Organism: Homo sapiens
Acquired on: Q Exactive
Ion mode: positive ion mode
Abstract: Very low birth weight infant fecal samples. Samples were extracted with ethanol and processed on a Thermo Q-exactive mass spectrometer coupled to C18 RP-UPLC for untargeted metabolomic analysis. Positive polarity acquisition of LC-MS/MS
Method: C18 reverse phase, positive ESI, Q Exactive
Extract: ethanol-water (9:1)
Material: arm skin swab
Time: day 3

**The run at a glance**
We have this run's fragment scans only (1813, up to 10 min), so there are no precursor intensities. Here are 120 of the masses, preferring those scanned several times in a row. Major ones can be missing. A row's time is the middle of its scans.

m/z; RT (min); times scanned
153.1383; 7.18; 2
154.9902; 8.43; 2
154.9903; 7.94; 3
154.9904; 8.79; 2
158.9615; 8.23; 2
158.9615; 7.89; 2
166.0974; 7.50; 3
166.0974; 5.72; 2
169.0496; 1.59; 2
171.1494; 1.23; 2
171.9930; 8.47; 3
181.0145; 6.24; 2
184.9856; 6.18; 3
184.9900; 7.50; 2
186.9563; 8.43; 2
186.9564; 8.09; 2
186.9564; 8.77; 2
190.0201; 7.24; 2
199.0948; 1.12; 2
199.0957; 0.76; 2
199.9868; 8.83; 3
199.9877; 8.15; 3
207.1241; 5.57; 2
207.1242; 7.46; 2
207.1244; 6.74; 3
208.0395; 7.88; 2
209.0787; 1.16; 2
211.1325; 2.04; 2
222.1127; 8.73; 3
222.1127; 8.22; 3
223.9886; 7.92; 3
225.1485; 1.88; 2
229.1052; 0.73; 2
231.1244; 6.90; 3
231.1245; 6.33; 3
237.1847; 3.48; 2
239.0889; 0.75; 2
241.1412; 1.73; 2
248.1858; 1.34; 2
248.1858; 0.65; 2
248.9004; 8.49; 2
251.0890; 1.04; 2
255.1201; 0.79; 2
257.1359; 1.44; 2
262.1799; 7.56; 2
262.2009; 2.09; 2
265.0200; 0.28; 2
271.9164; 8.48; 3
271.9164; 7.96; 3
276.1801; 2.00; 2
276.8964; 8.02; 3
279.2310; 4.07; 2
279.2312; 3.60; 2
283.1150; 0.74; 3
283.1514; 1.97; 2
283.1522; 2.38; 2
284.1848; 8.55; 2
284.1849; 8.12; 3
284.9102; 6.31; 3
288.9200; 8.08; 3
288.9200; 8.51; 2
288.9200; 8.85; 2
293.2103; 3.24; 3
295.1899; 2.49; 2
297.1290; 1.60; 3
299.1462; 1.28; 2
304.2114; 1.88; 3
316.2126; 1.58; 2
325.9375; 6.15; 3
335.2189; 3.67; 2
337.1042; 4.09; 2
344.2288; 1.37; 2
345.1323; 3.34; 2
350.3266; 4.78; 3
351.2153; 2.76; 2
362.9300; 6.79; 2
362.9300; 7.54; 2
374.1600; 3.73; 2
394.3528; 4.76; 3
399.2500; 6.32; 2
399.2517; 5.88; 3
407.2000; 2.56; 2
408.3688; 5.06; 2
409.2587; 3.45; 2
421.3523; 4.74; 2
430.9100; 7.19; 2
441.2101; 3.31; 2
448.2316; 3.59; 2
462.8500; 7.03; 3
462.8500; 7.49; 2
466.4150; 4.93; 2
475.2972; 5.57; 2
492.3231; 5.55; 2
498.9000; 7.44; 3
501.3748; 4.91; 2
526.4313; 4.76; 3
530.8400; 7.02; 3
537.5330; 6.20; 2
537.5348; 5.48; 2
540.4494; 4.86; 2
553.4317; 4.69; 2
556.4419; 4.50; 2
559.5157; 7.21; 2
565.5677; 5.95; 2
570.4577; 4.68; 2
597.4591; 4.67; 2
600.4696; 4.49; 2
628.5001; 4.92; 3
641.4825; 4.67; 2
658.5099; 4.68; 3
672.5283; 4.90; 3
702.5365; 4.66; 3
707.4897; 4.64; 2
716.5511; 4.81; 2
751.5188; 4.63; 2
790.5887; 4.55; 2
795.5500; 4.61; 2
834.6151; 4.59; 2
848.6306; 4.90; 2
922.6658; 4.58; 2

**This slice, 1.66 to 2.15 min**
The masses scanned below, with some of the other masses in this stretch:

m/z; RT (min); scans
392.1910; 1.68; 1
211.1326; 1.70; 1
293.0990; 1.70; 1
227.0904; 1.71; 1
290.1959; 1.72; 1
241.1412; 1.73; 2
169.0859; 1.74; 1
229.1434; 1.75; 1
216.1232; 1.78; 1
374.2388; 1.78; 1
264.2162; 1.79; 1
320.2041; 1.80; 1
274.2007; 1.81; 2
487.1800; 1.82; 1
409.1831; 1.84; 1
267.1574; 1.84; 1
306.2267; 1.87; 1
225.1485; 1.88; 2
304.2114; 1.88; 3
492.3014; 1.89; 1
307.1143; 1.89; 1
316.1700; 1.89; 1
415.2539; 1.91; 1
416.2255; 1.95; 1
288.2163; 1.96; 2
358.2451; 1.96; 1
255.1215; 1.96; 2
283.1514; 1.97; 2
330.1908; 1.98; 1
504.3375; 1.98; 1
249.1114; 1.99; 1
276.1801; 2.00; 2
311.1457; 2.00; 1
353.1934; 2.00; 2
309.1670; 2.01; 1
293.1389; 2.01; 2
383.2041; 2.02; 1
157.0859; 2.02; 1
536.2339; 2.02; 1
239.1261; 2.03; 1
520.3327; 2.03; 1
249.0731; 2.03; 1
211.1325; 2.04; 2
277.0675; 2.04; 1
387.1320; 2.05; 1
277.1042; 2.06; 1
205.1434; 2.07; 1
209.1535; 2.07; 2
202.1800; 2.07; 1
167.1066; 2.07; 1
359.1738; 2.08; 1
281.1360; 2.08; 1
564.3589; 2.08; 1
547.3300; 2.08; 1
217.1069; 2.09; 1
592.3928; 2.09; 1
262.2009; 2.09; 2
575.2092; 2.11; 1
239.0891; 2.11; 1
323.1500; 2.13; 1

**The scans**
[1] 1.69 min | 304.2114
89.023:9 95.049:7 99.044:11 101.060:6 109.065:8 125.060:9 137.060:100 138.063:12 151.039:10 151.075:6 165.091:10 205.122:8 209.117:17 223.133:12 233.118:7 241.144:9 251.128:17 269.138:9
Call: Tentative composition C15H30NO5+. Another ion of the same compound would help confirm this. (p = 0.64).
Peak assignments:
- 241.144 C13H21O4+
- 223.133 C13H19O3+
- 209.117 C12H17O3+
- 205.122 C13H17O2+
- 165.091 C10H13O2+
- 151.075 C9H11O2+
- 151.039 C8H7O3+
- 137.060 C8H9O2+
- 125.060 C7H9O2+
- 109.065 C7H9O+
- 101.060 C5H9O2+
- 99.044 C5H7O2+
- 95.049 C6H7O+
- 89.023 C3H5O3+

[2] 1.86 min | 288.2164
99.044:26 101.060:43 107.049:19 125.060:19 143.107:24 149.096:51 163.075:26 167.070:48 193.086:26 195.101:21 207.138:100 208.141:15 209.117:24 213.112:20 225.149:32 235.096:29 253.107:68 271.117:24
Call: Likely formula C15H26O4 ([M+NH4]+, ion C15H30NO4+). (p = 0.81).
Peak assignments:
- 225.149 C13H21O3+
- 207.138 C13H19O2+
- 149.096 C10H13O+
- 143.107 C8H15O2+
- 125.060 C7H9O2+
- 107.049 C7H7O+
- 101.060 C5H9O2+
- 99.044 C5H7O2+

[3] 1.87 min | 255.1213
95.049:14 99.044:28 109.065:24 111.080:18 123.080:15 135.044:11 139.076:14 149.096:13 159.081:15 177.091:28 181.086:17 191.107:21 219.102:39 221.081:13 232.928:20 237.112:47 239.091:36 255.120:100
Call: Precursor loses H2O to 237.112, CH2O2 + H2O to 191.107. Ranked ion formulas (unconfirmed): C13H19O5+, score 0.85. The first would be C13H18O5 as [M+H]+. Assuming C13H19O5+: peaks explained: 239.091 C12H15O5+, 237.112 C13H17O4+, 221.081 C12H13O4+, 219.102 C13H15O3+, 191.107 C12H15O2+, 181.086 C10H13O3+, 177.091 C11H13O2+, 159.081 C11H11O+, 149.096 C10H13O+, 139.076 C8H11O2+, 135.044 C8H7O2+, 123.080 C8H11O+, 111.080 C7H11O+, 109.065 C7H9O+, 99.044 C5H7O2+, 95.049 C6H7O+.

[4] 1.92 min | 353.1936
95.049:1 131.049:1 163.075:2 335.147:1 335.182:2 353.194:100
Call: Tentative composition C17H30NaO6+. (p = 0.89).
Peak assignments:
- 353.194 C17H30NaO6+ precursor
- 335.182 C17H28NaO5+ (loss of H2O)
- 163.075 C10H11O2+
- 131.049 C9H7O+
- 95.049 C6H7O+

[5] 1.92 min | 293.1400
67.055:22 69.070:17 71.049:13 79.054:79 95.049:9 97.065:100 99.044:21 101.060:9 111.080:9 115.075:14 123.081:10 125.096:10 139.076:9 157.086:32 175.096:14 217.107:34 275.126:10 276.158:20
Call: Ranked ion formulas (unconfirmed): C16H21O5+, score 0.61. The first would be C16H20O5 as [M+H]+. Assuming C16H21O5+: peaks explained: 217.107 C10H17O5+, 175.096 C8H15O4+, 157.086 C8H13O3+, 139.076 C8H11O2+, 125.096 C8H13O+, 123.081 C8H11O+, 115.075 C6H11O2+, 111.080 C7H11O+, 101.060 C5H9O2+, 99.044 C5H7O2+, 97.065 C6H9O+, 95.049 C6H7O+, 79.054 C6H7+, 71.049 C4H7O+, 69.070 C5H9+, 67.055 C5H7+.

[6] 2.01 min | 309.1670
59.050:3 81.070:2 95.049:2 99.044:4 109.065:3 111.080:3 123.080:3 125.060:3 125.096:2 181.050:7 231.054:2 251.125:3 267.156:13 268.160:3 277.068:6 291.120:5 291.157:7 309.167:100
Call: Likely formula C15H26O5 ([M+Na]+, ion C15H26NaO5+). This scan alone may not settle the call. (p = 0.87).
Peak assignments:
- 309.167 C15H26NaO5+ precursor
- 291.157 C15H24NaO4+ (loss of H2O)
- 267.156 C13H24NaO4+ (loss of C2H2O)
- 251.125 C12H20NaO4+ (loss of C3H6O)
- 125.096 C8H13O+
- 125.060 C7H9O2+
- 123.080 C8H11O+
- 111.080 C7H11O+
- 109.065 C7H9O+
- 99.044 C5H7O2+
- 95.049 C6H7O+
- 81.070 C6H9+
- 59.050 C3H7O+

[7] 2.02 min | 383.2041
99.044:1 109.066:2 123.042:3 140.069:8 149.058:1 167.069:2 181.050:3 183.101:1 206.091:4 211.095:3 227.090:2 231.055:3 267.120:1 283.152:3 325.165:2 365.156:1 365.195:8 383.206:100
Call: Likely formula C18H32O7 ([M+Na]+, ion C18H32NaO7+). This scan alone may not settle the call. (p = 0.73).
Peak assignments:
- 383.206 C18H32NaO7+ precursor
- 365.195 C18H30NaO6+ (loss of H2O)
- 283.152 C13H24NaO5+
- 267.120 C12H20NaO5+
- 227.090 C9H16NaO5+
- 211.095 C9H16NaO4+
- 183.101 C10H15O3+
- 181.050 C9H9O4+
- 167.069 C9H11O3+
- 149.058 C7H10NaO2+
- 123.042 C5H8NaO2+
- 109.066 C7H9O+
- 99.044 C5H7O2+

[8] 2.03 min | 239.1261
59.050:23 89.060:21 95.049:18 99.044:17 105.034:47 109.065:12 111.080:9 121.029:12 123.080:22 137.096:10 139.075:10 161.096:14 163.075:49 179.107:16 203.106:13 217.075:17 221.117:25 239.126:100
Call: Precursor loses 2 H2O to 203.106. Small ions: 89.060 C4H9O2+, 59.050 C3H7O+. Often a marker: 89.060 (polyethylene glycol unit); isomers are possible. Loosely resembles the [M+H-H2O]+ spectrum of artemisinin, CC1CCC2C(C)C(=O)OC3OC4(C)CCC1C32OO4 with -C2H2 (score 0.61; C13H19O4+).

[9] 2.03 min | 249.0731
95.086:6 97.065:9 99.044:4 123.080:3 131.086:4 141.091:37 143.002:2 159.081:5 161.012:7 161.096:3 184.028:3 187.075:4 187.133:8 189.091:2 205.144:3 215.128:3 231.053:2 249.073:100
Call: Likely formula C11H14O5 ([M+Na]+, ion C11H14NaO5+). This scan alone may not settle the call. (p = 0.71).
Peak assignments:
- 249.073 C11H14NaO5+ precursor
- 141.091 C8H13O2+
- 131.086 C10H11+
- 123.080 C8H11O+
- 99.044 C5H7O2+
- 97.065 C6H9O+
- 95.086 C7H11+

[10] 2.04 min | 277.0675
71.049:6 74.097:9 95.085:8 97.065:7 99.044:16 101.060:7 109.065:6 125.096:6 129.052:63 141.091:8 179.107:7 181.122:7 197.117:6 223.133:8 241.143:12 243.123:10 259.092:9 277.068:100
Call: [M+Na]+ of C12H14O6; best candidate, uncertain: 2-[2-(2-hydroxyethoxy)ethoxycarbonyl]benzoic acid, O=C(O)c1ccccc1C(=O)OCCOCCO. (p = 0.50). Likely class: Benzene and substituted derivatives. This scan alone may not settle the call.
Peak assignments:
- 277.068 C12H14NaO6+ precursor
- 141.091 C8H13O2+
- 129.052 C4H10NaO3+
- 125.096 C8H13O+
- 109.065 C7H9O+
- 101.060 C5H9O2+
- 99.044 C5H7O2+
- 97.065 C6H9O+
- 95.085 C7H11+
- 71.049 C4H7O+
Ranked candidates for C12H14O6 [M+Na]+:
- 2-[2-(2-hydroxyethoxy)ethoxycarbonyl]benzoic acid, O=C(O)c1ccccc1C(=O)OCCOCCO, p=0.50
- none of these, p=0.50

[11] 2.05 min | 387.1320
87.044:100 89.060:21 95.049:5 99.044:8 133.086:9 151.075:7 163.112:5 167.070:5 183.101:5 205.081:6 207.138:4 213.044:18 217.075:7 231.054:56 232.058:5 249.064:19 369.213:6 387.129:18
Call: Small ions: 89.060 C4H9O2+, 87.044 C4H7O2+. Often a marker: 89.060 (polyethylene glycol unit); isomers are possible. Ranked ion formulas (unconfirmed): C15H23N4O6S+, score 0.14.

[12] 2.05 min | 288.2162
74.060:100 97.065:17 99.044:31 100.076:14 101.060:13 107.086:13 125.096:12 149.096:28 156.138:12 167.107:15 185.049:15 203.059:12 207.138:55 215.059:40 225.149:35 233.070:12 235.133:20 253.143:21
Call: Tentative composition C15H30NO4+. This scan alone may not settle the call. (p = 0.79).
Peak assignments:
- 225.149 C13H21O3+
- 207.138 C13H19O2+
- 156.138 C9H18NO+
- 149.096 C10H13O+
- 125.096 C8H13O+
- 107.086 C8H11+
- 101.060 C5H9O2+
- 99.044 C5H7O2+
- 97.065 C6H9O+

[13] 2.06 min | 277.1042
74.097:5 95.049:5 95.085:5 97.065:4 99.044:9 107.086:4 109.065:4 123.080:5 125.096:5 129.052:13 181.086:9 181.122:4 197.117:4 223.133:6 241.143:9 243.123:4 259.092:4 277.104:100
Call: Likely formula C13H18O5 ([M+Na]+, ion C13H18NaO5+). (p = 0.76).
Peak assignments:
- 277.104 C13H18NaO5+ precursor
- 197.117 C11H17O3+ (loss of C2HNaO2)
- 181.122 C11H17O2+ (loss of C2HNaO3)
- 181.086 C10H13O3+ (loss of C3H5NaO2)
- 129.052 C4H10NaO3+
- 125.096 C8H13O+
- 123.080 C8H11O+
- 109.065 C7H9O+
- 107.086 C8H11+
- 99.044 C5H7O2+
- 97.065 C6H9O+
- 95.085 C7H11+
- 95.049 C6H7O+

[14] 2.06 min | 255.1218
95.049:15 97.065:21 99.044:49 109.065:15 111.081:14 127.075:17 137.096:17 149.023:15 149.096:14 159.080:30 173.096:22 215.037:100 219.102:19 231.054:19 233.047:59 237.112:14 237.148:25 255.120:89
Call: Precursor loses H2O to 237.112, 2 H2O to 219.102, C6H10O4 to 109.065.

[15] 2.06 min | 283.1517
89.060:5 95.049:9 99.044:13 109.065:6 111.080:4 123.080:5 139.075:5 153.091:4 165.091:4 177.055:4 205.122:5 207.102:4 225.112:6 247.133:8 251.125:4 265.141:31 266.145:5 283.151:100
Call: Likely formula C13H24O5 ([M+Na]+, ion C13H24NaO5+). This scan alone may not settle the call. (p = 0.71).
Peak assignments:
- 283.151 C13H24NaO5+ precursor
- 265.141 C13H22NaO4+ (loss of H2O)
- 251.125 C12H20NaO4+ (loss of CH4O)
- 205.122 C13H17O2+
- 165.091 C10H13O2+
- 153.091 C9H13O2+
- 139.075 C8H11O2+
- 123.080 C8H11O+
- 111.080 C7H11O+
- 109.065 C7H9O+
- 99.044 C5H7O2+
- 95.049 C6H7O+
- 89.060 C4H9O2+

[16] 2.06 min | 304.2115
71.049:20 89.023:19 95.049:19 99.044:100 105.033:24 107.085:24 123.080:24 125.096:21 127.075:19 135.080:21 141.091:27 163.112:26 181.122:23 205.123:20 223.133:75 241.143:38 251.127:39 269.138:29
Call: Tentative composition C15H30NO5+. This scan alone may not settle the call. (p = 0.70).
Peak assignments:
- 241.143 C13H21O4+
- 223.133 C13H19O3+
- 205.123 C13H17O2+
- 163.112 C11H15O+
- 141.091 C8H13O2+
- 135.080 C9H11O+
- 127.075 C7H11O2+
- 125.096 C8H13O+
- 123.080 C8H11O+
- 107.085 C8H11+
- 105.033 C7H5O+
- 99.044 C5H7O2+
- 95.049 C6H7O+
- 89.023 C3H5O3+
- 71.049 C4H7O+

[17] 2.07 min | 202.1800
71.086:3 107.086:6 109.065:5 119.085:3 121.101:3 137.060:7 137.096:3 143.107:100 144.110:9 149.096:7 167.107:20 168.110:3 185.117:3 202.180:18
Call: Tentatively Hexanoylcholine, CCCCCC(=O)OCC[N+](C)(C)C or a related isomer (C11H24NO2, [M]+). (p = 0.51). Likely class: Organonitrogen compounds.
Peak assignments:
- 202.180 C11H24NO2+ precursor
- 143.107 C8H15O2+ (loss of C3H9N)
- 109.065 C7H9O+
- 107.086 C8H11+
Ranked candidates for C11H24NO2 [M]+:
- Hexanoylcholine, CCCCCC(=O)OCC[N+](C)(C)C, p=0.42
- none of these, p=0.58

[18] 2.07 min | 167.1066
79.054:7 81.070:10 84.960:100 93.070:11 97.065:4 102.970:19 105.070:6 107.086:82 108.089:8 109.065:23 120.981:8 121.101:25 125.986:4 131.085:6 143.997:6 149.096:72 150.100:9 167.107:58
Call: Ion formula C10H15O2+; adduct and structure open. Possibly formed in the source. (p = 1.00).
Peak assignments:
- 167.107 C10H15O2+ precursor
- 149.096 C10H13O+ (loss of H2O)
- 131.085 C10H11+ (loss of 2 H2O)
- 121.101 C9H13+ (loss of CH2O2)
- 109.065 C7H9O+ (loss of C3H6O)
- 107.086 C8H11+ (loss of C2H4O2)
- 105.070 C8H9+ (loss of C2H6O2)
- 97.065 C6H9O+ (loss of C4H6O)
- 93.070 C7H9+ (loss of C3H6O2)
- 81.070 C6H9+ (loss of C4H6O2)
- 79.054 C6H7+ (loss of C4H8O2)

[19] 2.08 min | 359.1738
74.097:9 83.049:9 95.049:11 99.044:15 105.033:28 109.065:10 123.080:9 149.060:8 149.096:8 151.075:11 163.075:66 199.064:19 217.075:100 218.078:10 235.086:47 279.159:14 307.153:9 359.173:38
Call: Small ions: 74.097 C4H12N+.

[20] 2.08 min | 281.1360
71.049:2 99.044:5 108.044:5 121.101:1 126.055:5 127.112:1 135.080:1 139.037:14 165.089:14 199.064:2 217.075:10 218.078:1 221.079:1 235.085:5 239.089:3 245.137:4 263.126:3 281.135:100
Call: Likely formula C13H22O5 ([M+Na]+, ion C13H22NaO5+). This scan alone may not settle the call. (p = 0.75).
Peak assignments:
- 281.135 C13H22NaO5+ precursor
- 263.126 C13H20NaO4+ (loss of H2O)
- 239.089 C10H16NaO5+ (loss of C3H6)
- 221.079 C10H14NaO4+ (loss of C3H8O)
- 165.089 C8H14NaO2+
- 139.037 C5H8NaO3+
- 135.080 C9H11O+
- 127.112 C8H15O+
- 121.101 C9H13+
- 99.044 C5H7O2+
- 71.049 C4H7O+

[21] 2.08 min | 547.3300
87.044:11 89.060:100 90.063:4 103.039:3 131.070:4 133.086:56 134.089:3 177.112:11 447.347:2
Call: [M+H]+ of C24H50O13, probably dodecaethylene glycol, OCCOCCOCCOCCOCCOCCOCCOCCOCCOCCOCCOCCO. (p = 0.84). Likely class: Organooxygen compounds.
Peak assignments:
- 177.112 C8H17O4+ from *CCOCCOCCOCCO
- 133.086 C6H13O3+ from *CCOCCOCCO
- 131.070 C6H11O3+
- 89.060 C4H9O2+ from *CCOCCO
- 87.044 C4H7O2+
Ranked candidates for C24H50O13 [M+H]+:
- dodecaethylene glycol, OCCOCCOCCOCCOCCOCCOCCOCCOCCOCCOCCOCCO, p=0.84
- none of these, p=0.16

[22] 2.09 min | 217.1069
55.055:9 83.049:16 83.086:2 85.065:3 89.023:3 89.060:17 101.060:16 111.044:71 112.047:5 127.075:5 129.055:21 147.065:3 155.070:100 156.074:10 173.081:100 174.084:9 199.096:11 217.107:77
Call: [M+H]+ of C10H16O5; best candidate, uncertain: Lactone G (AA-DEG), O=C1CCCCC(=O)OCCOCCO1. (p = 0.63).
Peak assignments:
- 217.107 C10H17O5+ precursor
- 199.096 C10H15O4+ (loss of H2O)
- 173.081 C8H13O4+ (loss of C2H4O)
- 155.070 C8H11O3+ (loss of C2H6O2)
- 129.055 C6H9O3+ (loss of C4H8O2)
- 127.075 C7H11O2+ (loss of C3H6O3)
- 111.044 C6H7O2+
- 101.060 C5H9O2+
- 89.060 C4H9O2+
- 83.049 C5H7O+
- 55.055 C4H7+
Ranked candidates for C10H16O5 [M+H]+:
- Lactone G (AA-DEG), O=C1CCCCC(=O)OCCOCCO1, p=0.63
- none of these, p=0.37

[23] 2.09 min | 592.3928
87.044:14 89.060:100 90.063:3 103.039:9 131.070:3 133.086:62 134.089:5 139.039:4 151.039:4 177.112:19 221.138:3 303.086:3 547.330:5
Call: Likely formula C26H54O13 ([M+NH4]+, ion C26H58NO13+). (p = 0.76). Likely class: Organooxygen compounds.
Peak assignments:
- 547.330 C24H51O13+ (loss of C2H7N)
- 177.112 C8H17O4+
- 151.039 C8H7O3+
- 133.086 C6H13O3+
- 103.039 C4H7O3+
- 89.060 C4H9O2+
- 87.044 C4H7O2+
Ranked candidates for C26H54O13 [M+NH4]+:
- CCOCCOCCOCCOCCOCCOCCOCCOCCOCCOCCOCCOCCO, p=0.43
- OCCOCCOCCOCCOCCOCCCCOCCOCCOCCOCCOCCOCCO, p=0.05
- none of these, p=0.52

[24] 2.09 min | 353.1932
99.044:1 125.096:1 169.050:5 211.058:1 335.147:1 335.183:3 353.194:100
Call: Tentative composition C17H30NaO6+. This scan alone may not settle the call. (p = 0.78).
Peak assignments:
- 353.194 C17H30NaO6+ precursor
- 335.183 C17H28NaO5+ (loss of H2O)
- 211.058 C8H12NaO5+
- 169.050 C8H9O4+
- 125.096 C8H13O+
- 99.044 C5H7O2+

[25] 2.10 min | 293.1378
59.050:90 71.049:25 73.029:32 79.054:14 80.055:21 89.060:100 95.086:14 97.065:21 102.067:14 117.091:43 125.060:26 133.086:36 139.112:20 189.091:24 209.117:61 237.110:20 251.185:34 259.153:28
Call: Tentative composition C16H21O5+. (p = 0.63).
Peak assignments:
- 209.117 C12H17O3+ (loss of C4H4O2)
- 189.091 C12H13O2+
- 139.112 C9H15O+
- 133.086 C6H13O3+
- 125.060 C7H9O2+
- 117.091 C6H13O2+
- 97.065 C6H9O+
- 95.086 C7H11+
- 89.060 C4H9O2+
- 79.054 C6H7+
- 73.029 C3H5O2+
- 71.049 C4H7O+
- 59.050 C3H7O+

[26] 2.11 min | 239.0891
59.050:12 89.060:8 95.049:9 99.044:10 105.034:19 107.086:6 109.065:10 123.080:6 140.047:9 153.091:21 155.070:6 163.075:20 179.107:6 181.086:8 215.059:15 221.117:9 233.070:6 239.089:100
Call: Comes out with scan 22, and together they fit one molecule, C10H16O5, as [M+H]+ there and [M+Na]+ here. That would make the ion C10H16NaO5+.
Peak assignments:
- 239.089 C10H16NaO5+ precursor
- 181.086 C10H13O3+
- 163.075 C10H11O2+
- 155.070 C8H11O3+ (loss of C2H5NaO2)
- 153.091 C9H13O2+ (loss of CH3NaO3)
- 140.047 C7H8O3+•
- 123.080 C8H11O+
- 109.065 C7H9O+
- 107.086 C8H11+
- 105.034 C7H5O+
- 99.044 C5H7O2+
- 95.049 C6H7O+
- 89.060 C4H9O2+
- 59.050 C3H7O+

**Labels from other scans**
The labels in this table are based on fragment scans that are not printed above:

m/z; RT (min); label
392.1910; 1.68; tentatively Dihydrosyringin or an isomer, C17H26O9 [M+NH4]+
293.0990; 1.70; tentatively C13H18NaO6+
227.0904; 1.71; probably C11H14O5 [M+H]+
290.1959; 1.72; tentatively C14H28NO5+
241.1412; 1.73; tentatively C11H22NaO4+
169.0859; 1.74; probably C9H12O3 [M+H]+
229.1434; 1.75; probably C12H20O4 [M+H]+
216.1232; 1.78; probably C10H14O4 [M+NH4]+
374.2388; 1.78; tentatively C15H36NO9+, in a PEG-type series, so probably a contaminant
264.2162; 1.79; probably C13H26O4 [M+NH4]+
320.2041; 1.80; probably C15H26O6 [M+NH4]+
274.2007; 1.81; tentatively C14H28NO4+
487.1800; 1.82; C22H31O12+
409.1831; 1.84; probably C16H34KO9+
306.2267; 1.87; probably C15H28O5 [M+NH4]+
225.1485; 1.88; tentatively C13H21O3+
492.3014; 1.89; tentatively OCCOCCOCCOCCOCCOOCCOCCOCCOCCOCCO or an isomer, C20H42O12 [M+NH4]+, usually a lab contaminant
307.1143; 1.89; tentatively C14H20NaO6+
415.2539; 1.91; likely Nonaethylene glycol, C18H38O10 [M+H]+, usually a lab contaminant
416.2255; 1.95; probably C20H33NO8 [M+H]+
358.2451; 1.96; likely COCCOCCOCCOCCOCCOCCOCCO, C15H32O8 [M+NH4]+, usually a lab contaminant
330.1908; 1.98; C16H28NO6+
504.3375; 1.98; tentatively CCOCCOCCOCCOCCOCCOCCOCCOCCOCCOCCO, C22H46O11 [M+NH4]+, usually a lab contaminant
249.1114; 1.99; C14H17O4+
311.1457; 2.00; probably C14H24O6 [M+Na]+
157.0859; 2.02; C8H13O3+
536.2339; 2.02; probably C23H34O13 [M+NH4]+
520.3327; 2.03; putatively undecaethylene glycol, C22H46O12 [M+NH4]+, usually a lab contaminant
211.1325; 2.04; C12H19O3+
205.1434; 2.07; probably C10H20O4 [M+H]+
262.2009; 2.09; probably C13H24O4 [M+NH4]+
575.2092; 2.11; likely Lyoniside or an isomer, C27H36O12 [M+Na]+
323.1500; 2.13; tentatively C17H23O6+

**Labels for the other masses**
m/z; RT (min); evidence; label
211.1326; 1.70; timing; probably [M+H-H2O]+ of the molecule that gives 229.1434 (C12H20O4)
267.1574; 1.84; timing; probably [M+H-2H2O]+ of the molecule that gives 320.2041 (C15H26O6)
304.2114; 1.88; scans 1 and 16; tentatively C15H30NO5+
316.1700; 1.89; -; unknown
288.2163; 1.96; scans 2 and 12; probably C15H26O4 [M+NH4]+
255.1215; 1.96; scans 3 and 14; unknown
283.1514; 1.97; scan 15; probably C13H24O5 [M+Na]+
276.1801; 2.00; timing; probably [M+NH4]+ of the molecule that gives 281.1360 (C13H22O5)
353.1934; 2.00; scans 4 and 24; tentatively C17H30NaO6+
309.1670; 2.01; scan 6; probably C15H26O5 [M+Na]+
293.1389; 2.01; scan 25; tentatively C16H21O5+
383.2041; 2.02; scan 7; probably C18H32O7 [M+Na]+
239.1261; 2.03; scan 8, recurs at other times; unknown (perhaps background, or a peak's tail)
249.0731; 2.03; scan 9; probably C11H14O5 [M+Na]+
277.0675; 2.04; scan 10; tentatively 2-[2-(2-hydroxyethoxy)ethoxycarbonyl]benzoic acid, C12H14O6 [M+Na]+, usually a lab contaminant
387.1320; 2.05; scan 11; unknown
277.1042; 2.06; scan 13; probably C13H18O5 [M+Na]+
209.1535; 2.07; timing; probably [M+H-2H2O]+ of the molecule that gives 262.2009 (C13H24O4)
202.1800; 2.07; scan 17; tentatively Hexanoylcholine or an isomer, C11H24NO2 [M]+
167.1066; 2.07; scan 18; C10H15O2+
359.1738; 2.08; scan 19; unknown
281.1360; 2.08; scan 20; probably C13H22O5 [M+Na]+
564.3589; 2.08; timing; probably [M+NH4]+ of the molecule that gives 547.3300 (likely dodecaethylene glycol), usually a lab contaminant
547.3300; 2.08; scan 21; likely dodecaethylene glycol, C24H50O13 [M+H]+, usually a lab contaminant
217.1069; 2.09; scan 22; tentatively Lactone G (AA-DEG), C10H16O5 [M+H]+, usually a lab contaminant
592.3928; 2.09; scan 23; probably C26H54O13 [M+NH4]+
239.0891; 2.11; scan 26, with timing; probably [M+Na]+ of the molecule that gives 217.1069 (tentatively Lactone G (AA-DEG)), usually a lab contaminant

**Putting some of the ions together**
- At 1.75 min, 2 masses probably come from one molecule, C12H20O4: 229.1434 [M+H]+ and 211.1326 [M+H-H2O]+.
- At 1.80 min, 2 masses probably come from one molecule, C15H26O6: 320.2041 [M+NH4]+ and 267.1574 [M+H-2H2O]+.
- At 2.08 min, 2 masses probably come from one molecule, C13H22O5: 281.1360 [M+Na]+ and 276.1801 [M+NH4]+.
- At 2.08 min, 2 masses probably come from one molecule, likely dodecaethylene glycol (C24H50O13), usually a lab contaminant: 547.3300 [M+H]+ and 564.3589 [M+NH4]+.
- At 2.09 min, 2 masses probably come from one molecule, tentatively Lactone G (AA-DEG) (C10H16O5), usually a lab contaminant: 217.1069 [M+H]+ and 239.0891 [M+Na]+.
- At 2.09 min, 2 masses probably come from one molecule, C13H24O4: 262.2009 [M+NH4]+ and 209.1535 [M+H-2H2O]+.